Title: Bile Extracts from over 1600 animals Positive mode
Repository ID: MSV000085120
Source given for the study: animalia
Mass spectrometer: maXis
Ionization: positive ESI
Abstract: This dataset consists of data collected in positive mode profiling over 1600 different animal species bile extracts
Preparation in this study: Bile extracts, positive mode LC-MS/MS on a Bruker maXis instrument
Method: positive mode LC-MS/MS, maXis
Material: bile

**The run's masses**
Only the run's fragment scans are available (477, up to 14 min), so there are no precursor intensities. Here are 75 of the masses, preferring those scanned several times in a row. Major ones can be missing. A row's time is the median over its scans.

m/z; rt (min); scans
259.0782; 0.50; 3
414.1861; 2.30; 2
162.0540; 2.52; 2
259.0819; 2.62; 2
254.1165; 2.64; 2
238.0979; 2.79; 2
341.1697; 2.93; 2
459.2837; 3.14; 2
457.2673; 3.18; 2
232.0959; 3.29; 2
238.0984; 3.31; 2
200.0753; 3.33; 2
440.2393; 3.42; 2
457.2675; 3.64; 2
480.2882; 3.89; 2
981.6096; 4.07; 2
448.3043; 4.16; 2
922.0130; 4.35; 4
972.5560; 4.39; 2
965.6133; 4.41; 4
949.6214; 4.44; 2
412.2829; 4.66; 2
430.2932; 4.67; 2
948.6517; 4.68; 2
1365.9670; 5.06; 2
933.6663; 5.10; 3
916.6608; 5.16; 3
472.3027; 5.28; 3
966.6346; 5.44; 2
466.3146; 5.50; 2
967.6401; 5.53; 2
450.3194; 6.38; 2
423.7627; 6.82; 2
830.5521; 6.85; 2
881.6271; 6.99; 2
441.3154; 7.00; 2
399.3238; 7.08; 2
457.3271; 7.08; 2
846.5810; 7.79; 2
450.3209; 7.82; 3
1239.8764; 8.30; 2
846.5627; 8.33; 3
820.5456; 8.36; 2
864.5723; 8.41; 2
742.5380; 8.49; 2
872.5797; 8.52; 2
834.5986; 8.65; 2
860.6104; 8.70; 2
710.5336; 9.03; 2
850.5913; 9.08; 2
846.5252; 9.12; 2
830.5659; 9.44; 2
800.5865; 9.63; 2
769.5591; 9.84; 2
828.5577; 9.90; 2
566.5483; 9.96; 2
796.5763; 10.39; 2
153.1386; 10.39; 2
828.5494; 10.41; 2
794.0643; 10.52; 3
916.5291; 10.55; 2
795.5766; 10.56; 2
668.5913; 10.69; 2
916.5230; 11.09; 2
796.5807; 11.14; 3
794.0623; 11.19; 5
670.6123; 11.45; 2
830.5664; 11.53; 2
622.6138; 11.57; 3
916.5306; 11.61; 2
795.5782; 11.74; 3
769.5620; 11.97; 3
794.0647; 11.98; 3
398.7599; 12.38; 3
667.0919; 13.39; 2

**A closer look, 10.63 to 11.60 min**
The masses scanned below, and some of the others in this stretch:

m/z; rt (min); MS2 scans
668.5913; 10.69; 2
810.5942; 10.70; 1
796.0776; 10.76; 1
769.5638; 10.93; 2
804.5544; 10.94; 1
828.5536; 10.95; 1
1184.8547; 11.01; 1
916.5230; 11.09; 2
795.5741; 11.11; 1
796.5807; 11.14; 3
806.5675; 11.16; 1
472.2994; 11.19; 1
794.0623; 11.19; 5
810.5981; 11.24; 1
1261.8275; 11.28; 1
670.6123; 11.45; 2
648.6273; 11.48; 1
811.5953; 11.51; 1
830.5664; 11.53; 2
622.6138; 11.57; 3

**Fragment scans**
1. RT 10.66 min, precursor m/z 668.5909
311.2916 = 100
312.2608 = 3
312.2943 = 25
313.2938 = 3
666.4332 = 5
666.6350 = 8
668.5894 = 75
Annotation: Tentative composition C44H78NO3+. A better scan would help confirm this. Estimated probability 0.71.

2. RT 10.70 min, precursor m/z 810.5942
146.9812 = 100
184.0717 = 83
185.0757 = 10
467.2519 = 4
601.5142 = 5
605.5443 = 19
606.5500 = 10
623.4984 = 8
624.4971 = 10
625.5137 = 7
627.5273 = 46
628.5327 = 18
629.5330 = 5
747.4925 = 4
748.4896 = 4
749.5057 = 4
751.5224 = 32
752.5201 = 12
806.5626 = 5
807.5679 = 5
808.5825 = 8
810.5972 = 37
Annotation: Tentative composition C46H85NO8P+. Estimated probability 0.85. Likely class: Glycerophospholipids. A better scan would help confirm this.

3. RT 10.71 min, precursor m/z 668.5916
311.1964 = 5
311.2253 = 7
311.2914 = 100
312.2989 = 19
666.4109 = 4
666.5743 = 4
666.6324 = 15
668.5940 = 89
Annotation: Tentative composition C44H78NO3+. A better scan would help confirm this. Estimated probability 0.68.

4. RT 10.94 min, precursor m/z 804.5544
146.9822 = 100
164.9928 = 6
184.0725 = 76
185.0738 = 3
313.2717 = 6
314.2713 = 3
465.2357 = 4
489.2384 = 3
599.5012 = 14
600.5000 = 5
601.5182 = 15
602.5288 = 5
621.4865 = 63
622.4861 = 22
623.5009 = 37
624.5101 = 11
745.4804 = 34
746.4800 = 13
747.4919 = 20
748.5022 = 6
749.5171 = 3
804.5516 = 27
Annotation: Peaks explained: 747.4919 C41H73NaO8P+, 745.4804 C41H71NaO8P+. Tentatively the lipid PC 36:4 (C44H80NO8P, [M+Na]+). Estimated probability 0.60.

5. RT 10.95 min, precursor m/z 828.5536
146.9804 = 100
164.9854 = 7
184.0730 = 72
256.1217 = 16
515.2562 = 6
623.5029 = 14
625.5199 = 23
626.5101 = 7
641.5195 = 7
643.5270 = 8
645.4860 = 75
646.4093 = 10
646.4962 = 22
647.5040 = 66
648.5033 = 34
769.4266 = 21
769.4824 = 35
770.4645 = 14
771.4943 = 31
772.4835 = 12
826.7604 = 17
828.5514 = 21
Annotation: Tentative composition C46H80NNaO8P+. A better scan would help confirm this. Estimated probability 0.86.

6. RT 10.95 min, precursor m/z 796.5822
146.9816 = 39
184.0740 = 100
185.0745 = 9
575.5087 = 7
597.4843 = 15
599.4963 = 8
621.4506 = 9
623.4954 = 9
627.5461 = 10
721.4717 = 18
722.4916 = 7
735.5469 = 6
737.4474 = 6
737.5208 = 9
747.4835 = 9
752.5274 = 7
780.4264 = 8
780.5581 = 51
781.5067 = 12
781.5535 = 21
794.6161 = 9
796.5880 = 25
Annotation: C45H83NO8P+; most likely C45H82NO8P as [M+H]+. No structure assigned. Estimated probability 0.91. Likely class: Glycerophospholipids.

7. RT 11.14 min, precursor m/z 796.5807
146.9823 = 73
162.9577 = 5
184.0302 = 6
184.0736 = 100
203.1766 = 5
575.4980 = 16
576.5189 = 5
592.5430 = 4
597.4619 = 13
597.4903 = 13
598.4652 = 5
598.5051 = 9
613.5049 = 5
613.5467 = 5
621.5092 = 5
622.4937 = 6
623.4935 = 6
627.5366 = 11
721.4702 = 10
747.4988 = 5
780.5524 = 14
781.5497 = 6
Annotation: C45H83NO8P+; most likely C45H82NO8P as [M+H]+. No structure assigned. Estimated probability 0.92.

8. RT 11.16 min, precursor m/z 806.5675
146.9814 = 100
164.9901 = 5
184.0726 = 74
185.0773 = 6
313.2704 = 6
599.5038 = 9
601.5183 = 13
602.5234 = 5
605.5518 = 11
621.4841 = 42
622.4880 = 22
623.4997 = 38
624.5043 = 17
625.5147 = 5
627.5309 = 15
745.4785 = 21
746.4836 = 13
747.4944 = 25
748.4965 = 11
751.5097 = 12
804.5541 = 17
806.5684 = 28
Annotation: Tentative composition C46H81NO8P+. A better scan would help confirm this. Estimated probability 0.86.

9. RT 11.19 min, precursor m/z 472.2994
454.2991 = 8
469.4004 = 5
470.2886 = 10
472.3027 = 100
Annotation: The ion is C26H43NNaO5+. A better scan would help confirm this.

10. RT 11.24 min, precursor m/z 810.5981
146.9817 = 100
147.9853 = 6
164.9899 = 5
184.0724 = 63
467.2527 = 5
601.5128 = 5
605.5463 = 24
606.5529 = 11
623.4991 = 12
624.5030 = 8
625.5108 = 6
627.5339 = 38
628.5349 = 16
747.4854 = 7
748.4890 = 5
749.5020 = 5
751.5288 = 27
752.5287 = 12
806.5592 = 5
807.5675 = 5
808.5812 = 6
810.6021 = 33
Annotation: The ion is C46H85NO8P+. A better scan would help confirm this. Estimated probability 0.91.

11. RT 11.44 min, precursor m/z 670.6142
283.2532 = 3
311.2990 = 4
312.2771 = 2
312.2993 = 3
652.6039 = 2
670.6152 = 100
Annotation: Tentative composition C44H80NO3+. A better scan would help confirm this. Estimated probability 0.68.

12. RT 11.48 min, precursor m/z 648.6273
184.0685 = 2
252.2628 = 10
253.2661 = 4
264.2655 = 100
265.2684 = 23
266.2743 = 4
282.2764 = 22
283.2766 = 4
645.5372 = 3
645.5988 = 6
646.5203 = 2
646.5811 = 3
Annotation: Fragments: 282.2764 C18H36NO+, 264.2655 C18H34N+. Fragments are those of a ceramide. Mass fits Cer 18:1;O2/24:1, C42H81NO3, as [M+H]+.

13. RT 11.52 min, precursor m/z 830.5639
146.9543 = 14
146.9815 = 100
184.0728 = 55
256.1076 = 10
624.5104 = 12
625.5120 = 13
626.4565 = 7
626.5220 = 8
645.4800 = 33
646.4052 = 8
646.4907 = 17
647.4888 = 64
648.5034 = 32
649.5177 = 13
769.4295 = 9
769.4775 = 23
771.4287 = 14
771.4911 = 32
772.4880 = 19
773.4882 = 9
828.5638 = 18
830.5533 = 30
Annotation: Fragments: 771.4911 C43H73NaO8P+, 146.9815 C2H5NaO4P+. Tentative composition C46H82NNaO8P+. Estimated probability 0.66.

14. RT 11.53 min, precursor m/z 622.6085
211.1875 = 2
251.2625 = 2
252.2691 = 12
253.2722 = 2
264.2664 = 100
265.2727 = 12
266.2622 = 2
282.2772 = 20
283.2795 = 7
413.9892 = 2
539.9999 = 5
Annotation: Peaks explained: 282.2772 C18H36NO+, 264.2664 C18H34N+, 252.2691 C17H34N+. Lipid: Cer 18:1;O2/22:0 (C40H79NO3, [M+H]+).

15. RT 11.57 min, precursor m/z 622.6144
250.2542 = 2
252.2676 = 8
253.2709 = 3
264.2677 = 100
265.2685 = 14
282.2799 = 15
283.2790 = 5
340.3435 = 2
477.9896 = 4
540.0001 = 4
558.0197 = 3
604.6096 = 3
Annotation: [M+H]+ of Cer 18:1;O2/22:0, C40H79NO3 (rule-based lipid annotation).

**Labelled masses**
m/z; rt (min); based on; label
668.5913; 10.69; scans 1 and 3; tentatively C44H78NO3+
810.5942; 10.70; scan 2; tentatively C46H85NO8P+
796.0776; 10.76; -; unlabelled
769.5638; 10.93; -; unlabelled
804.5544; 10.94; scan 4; tentatively PC 36:4, C44H80NO8P [M+Na]+
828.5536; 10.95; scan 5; tentatively C46H80NNaO8P+
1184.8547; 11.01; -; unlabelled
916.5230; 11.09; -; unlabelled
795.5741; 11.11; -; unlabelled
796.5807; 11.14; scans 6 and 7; probably C45H82NO8P [M+H]+
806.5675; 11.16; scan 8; tentatively C46H81NO8P+
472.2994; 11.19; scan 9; probably C26H43NNaO5+
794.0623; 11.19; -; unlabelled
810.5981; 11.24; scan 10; probably C46H85NO8P+
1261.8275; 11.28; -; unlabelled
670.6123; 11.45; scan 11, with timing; tentatively C44H80NO3+, though it may just be [M+Na]+ of the molecule that gives 648.6273 (Cer 18:1;O2/24:1)
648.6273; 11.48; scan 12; Cer 18:1;O2/24:1, C42H81NO3 [M+H]+
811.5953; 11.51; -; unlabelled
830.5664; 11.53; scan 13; tentatively C46H82NNaO8P+
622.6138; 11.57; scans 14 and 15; Cer 18:1;O2/22:0, C40H79NO3 [M+H]+